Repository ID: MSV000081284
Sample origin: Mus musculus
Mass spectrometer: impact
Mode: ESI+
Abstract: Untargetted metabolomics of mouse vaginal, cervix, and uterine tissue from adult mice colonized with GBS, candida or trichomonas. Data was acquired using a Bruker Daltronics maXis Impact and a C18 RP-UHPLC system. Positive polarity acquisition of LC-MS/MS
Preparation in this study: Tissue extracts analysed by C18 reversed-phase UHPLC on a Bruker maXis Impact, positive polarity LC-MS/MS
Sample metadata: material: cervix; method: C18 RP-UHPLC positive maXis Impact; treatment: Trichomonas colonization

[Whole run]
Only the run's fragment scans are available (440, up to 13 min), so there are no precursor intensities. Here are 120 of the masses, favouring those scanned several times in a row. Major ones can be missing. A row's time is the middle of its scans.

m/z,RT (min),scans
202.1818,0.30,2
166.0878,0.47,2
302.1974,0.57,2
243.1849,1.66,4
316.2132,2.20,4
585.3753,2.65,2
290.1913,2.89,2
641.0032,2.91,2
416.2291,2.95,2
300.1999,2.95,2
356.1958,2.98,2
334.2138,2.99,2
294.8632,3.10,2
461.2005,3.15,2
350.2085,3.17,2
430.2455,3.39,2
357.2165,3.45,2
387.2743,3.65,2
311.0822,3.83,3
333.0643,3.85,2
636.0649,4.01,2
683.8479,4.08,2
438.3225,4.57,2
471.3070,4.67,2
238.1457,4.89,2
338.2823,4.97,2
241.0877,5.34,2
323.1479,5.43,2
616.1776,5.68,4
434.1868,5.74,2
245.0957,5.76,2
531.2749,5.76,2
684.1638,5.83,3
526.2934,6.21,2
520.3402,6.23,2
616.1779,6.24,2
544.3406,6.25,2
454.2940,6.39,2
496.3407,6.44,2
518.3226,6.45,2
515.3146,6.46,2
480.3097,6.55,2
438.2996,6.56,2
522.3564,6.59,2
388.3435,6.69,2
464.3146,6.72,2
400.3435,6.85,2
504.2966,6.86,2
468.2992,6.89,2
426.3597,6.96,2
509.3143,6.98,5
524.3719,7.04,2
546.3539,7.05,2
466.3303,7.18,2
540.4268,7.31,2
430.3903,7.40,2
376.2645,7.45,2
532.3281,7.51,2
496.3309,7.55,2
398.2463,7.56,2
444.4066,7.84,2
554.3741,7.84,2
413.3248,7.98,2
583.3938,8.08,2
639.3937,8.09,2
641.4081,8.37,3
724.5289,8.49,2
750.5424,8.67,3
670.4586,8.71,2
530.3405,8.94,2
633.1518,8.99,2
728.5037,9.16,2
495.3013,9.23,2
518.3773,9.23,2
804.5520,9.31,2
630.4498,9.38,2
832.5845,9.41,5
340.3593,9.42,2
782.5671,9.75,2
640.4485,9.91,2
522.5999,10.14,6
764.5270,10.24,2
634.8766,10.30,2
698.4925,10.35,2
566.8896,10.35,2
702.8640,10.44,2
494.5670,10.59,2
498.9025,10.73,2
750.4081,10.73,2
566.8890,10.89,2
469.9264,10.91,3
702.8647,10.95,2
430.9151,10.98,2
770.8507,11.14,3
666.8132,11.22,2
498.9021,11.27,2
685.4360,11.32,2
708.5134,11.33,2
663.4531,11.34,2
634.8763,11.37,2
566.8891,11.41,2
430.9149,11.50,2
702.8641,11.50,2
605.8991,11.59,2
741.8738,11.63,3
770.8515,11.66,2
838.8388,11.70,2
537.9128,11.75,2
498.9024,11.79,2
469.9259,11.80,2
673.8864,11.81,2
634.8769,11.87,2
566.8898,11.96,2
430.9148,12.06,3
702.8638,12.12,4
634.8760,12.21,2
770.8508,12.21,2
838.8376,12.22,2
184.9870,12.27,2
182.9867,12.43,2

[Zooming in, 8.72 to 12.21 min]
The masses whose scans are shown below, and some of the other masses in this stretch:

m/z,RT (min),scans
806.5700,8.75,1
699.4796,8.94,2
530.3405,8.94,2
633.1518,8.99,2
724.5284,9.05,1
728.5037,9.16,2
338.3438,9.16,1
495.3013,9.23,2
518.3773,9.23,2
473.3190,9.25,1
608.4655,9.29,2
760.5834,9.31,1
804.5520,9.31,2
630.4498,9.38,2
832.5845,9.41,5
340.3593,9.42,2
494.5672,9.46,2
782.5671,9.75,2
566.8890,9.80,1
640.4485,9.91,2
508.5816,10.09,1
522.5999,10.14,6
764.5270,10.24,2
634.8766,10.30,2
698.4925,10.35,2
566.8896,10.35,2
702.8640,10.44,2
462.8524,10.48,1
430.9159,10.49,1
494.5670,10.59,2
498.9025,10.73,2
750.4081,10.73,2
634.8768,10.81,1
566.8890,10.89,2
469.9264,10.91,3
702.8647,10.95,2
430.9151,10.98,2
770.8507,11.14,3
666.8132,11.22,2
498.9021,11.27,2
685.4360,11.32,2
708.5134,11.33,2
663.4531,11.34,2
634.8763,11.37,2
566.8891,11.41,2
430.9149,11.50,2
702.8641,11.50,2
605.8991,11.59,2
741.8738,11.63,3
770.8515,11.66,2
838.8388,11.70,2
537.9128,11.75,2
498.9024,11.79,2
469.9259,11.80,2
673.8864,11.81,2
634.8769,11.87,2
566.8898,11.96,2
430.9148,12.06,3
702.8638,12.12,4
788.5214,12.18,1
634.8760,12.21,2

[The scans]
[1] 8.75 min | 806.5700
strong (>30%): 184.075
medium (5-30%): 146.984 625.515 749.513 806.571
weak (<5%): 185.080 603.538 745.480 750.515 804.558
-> C46H81NO8P+; most likely C46H80NO8P as [M+H]+. No structure assigned. Class: Glycerophospholipids.
Fragment ions: 806.571 precursor; 749.513 C43H74O8P+ (loss of C3H7N); 184.075 C5H15NO4P+

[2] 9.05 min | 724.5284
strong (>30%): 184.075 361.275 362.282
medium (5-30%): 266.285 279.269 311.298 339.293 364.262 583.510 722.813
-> Composition C41H75NO7P+; not identified further. Class: Glycerophospholipids.
Fragment ions: 583.510 C39H67O3+; 364.262 C18H39NO4P+; 362.282 C19H41NO3P+; 361.275 C23H37O3+; 339.293 C21H39O3+; 311.298 C20H39O2+; 279.269 C19H35O+; 266.285 C18H36N+; 184.075 C5H15NO4P+

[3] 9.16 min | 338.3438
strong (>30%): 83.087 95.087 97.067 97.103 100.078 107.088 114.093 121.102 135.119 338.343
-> C22H43NO, seen as [M+H]+: FA 22:1 amide. Double-bond position and branching are not determined. Class: fatty acid amide.
Fragment ions: 338.343 precursor; 135.119 C10H15+; 121.102 C9H13+; 114.093 C6H12NO+; 107.088 C8H11+; 100.078 C5H10NO+; 97.103 C7H13+; 97.067 C6H9O+; 95.087 C7H11+; 83.087 C6H11+

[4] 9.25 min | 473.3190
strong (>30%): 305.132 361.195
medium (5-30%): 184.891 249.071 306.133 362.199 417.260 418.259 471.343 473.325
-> C29H46O3P+; most likely C29H45O3P as [M+H]+. No structure assigned. Class: Benzene and substituted derivatives.
Ranked candidates for C29H45O3P [M+H]+: CC(C)(C)c1ccc(OP(C)(=O)Oc2ccc(C(C)(C)C)cc2C(C)(C)C)c(C(C)(C)C)c1, p=25%; bis(2,4-ditert-butylphenyl) methyl phosphite, COP(Oc1ccc(C(C)(C)C)cc1C(C)(C)C)Oc1ccc(C(C)(C)C)cc1C(C)(C)C, p=14%; Cc1cc(C(C)(C)C)c(OP(O)Oc2ccc(C(C)(C)C)cc2C(C)(C)C)c(C(C)(C)C)c1, p=11%; other, p=50%
Fragment ions: 473.325 precursor; 417.260 C25H38O3P+ (loss of C4H8); 361.195 C21H30O3P+; 305.132 C17H22O3P+

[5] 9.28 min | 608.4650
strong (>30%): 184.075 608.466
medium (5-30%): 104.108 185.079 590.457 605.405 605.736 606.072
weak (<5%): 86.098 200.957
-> lysophosphatidylcholine; LPC 24:0; C32H66NO7P; [M+H]+.
Fragment ions: 608.466 precursor; 590.457 C32H65NO6P+ (loss of H2O); 184.075 C5H15NO4P+; 104.108 C5H14NO+; 86.098 C5H12N+

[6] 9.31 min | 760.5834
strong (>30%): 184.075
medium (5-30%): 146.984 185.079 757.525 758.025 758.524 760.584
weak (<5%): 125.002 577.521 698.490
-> [M+H]+ of PC 34:1, C42H82NO8P.
Fragment ions: 760.584 precursor; 184.075 C5H15NO4P+

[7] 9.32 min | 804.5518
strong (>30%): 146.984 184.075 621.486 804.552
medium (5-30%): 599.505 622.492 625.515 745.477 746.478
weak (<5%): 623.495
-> Elutes with scan 6, and together they fit one molecule, C42H82NO8P, as [M+H]+ there and [M+2Na-H]+ here. From this scan alone: Composition C44H80NNaO8P+; not identified further. Class: Glycerophospholipids.
Fragment ions: 804.552 precursor; 746.478 C40H70NNaO8P+ (loss of C4H10); 146.984 C2H5NaO4P+

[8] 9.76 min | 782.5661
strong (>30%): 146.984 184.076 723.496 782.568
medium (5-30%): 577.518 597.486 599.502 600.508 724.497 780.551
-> Tentative composition C42H82NNaO8P+.
Fragment ions: 782.568 precursor; 723.496 C39H73NaO8P+ (loss of C3H9N); 146.984 C2H5NaO4P+

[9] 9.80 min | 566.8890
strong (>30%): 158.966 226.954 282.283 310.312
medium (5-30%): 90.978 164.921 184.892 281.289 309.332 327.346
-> Reads as salt cluster ion.

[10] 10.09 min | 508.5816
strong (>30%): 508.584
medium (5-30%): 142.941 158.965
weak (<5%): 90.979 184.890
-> Tentative composition C35H74N+. A better scan would help confirm this.

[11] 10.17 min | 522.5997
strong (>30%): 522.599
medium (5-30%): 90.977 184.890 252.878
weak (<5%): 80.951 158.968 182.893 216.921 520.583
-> Reads as inorganic or metal-containing ion.

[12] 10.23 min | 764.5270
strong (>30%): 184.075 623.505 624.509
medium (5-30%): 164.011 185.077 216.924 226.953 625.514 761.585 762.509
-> Composition C43H75NO8P+; not identified further.

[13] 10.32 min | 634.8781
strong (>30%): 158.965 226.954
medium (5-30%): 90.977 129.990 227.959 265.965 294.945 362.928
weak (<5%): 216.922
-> Reads as salt cluster ion.

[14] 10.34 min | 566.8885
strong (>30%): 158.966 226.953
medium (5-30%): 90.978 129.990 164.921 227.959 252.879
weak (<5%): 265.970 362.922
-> Reads as salt cluster ion.

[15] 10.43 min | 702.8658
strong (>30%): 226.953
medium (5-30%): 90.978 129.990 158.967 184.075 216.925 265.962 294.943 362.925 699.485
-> Reads as salt cluster ion. A better scan would help confirm this.

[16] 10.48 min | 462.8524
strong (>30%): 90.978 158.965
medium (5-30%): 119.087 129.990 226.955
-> Reads as inorganic or metal-containing ion.

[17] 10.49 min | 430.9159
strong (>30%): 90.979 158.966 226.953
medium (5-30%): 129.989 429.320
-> Reads as salt cluster ion.

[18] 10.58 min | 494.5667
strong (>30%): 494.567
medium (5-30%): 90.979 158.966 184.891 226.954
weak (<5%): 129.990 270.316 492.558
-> Reads as inorganic or metal-containing ion. A better scan would help confirm this.

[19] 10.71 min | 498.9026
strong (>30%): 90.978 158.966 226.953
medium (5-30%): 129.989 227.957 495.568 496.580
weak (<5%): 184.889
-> Reads as salt cluster ion.

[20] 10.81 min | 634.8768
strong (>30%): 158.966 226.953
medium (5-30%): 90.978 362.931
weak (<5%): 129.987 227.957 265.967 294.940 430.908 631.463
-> Reads as salt cluster ion.

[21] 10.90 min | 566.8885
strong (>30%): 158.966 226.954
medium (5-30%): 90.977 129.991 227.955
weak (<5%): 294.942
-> Reads as salt cluster ion.

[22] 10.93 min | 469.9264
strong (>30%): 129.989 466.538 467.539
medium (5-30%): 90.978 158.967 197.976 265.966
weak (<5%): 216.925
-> Reads as inorganic or metal-containing ion.

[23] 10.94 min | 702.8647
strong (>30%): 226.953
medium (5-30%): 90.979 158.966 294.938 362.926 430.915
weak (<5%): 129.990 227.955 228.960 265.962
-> Reads as salt cluster ion. A better scan would help confirm this.

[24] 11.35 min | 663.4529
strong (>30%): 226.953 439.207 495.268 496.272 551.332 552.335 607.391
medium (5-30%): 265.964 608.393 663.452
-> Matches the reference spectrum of Tris(2,4-di-tert-butylphenyl)phosphate. Formula C42H63O4P, ion [M+H]+, structure CC(C)(C)c1ccc(OP(=O)(Oc2ccc(C(C)(C)C)cc2C(C)(C)C)Oc2ccc(C(C)(C)C)cc2C(C)(C)C)c(C(C)(C)C)c1. Belongs to Organic acids and derivatives > Organic phosphoric acids and derivatives.
Fragment ions: 663.452 precursor; 551.332 C34H48O4P+; 495.268 C30H40O4P+; 439.207 C26H32O4P+

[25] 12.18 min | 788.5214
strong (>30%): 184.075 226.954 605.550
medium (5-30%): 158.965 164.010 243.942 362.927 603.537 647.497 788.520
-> Composition C43H76NNaO8P+; not identified further. Class: Glycerophospholipids. Another ion of the same compound would help confirm this.
Fragment ions: 788.520 precursor; 164.010 C2H8NNaO4P+

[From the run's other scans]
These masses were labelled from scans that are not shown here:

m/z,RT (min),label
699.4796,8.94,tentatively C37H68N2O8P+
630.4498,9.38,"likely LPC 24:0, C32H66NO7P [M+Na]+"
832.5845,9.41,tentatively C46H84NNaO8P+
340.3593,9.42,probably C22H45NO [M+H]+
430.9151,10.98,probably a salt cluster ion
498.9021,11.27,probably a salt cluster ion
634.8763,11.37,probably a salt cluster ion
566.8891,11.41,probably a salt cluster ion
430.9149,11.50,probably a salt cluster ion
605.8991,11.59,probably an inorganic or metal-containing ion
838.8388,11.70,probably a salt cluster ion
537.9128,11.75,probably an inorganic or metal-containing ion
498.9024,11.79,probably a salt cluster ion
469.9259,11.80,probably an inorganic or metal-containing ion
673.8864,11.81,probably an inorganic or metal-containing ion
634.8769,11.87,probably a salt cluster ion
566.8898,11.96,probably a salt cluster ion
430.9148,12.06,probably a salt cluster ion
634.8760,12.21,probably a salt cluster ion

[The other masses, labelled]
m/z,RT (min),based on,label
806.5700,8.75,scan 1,probably C46H80NO8P [M+H]+
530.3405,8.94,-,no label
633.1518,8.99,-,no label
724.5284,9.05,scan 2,C41H75NO7P+
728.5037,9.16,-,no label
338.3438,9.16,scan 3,"putatively FA 22:1 amide, C22H43NO [M+H]+, usually a lab contaminant"
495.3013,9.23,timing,probably [M+Na]+ of the molecule that gives 473.3190 (C29H45O3P)
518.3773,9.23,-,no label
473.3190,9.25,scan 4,probably C29H45O3P [M+H]+
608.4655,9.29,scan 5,"LPC 24:0, C32H66NO7P [M+H]+"
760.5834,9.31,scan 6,"PC 34:1, C42H82NO8P [M+H]+"
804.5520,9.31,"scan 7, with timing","C44H80NNaO8P+, though it may just be [M+2Na-H]+ of the molecule that gives 760.5834 (PC 34:1)"
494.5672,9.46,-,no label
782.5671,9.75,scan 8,tentatively C42H82NNaO8P+
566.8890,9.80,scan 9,probably a salt cluster ion
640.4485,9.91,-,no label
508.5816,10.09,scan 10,tentatively C35H74N+
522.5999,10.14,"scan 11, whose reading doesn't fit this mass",no label
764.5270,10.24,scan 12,probably C43H75NO8P+
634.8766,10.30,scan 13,probably a salt cluster ion
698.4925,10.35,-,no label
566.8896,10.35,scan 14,probably a salt cluster ion
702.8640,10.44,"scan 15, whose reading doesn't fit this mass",no label
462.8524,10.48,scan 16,probably an inorganic or metal-containing ion
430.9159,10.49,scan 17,probably a salt cluster ion
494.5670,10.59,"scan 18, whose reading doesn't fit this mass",no label
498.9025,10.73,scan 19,probably a salt cluster ion
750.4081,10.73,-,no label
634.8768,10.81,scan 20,probably a salt cluster ion
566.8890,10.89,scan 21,probably a salt cluster ion
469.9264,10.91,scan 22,probably an inorganic or metal-containing ion
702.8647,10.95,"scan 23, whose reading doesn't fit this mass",no label
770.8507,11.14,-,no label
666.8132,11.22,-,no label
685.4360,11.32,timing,"probably [M+Na]+ of the molecule that gives 663.4531 (putatively Tris(2,4-di-tert-butylphenyl)phosphate), usually a lab contaminant"
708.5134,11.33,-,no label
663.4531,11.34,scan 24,"putatively Tris(2,4-di-tert-butylphenyl)phosphate, C42H63O4P [M+H]+, usually a lab contaminant"
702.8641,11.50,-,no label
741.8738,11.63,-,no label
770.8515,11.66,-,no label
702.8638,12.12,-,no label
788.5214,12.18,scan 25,probably C43H76NNaO8P+

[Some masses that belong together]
- At 9.25 min, 2 masses probably come from one molecule, C29H45O3P: 473.3190 [M+H]+ and 495.3013 [M+Na]+.
- At 11.34 min, 2 masses probably come from one molecule, putatively Tris(2,4-di-tert-butylphenyl)phosphate (C42H63O4P), usually a lab contaminant: 663.4531 [M+H]+ and 685.4360 [M+Na]+.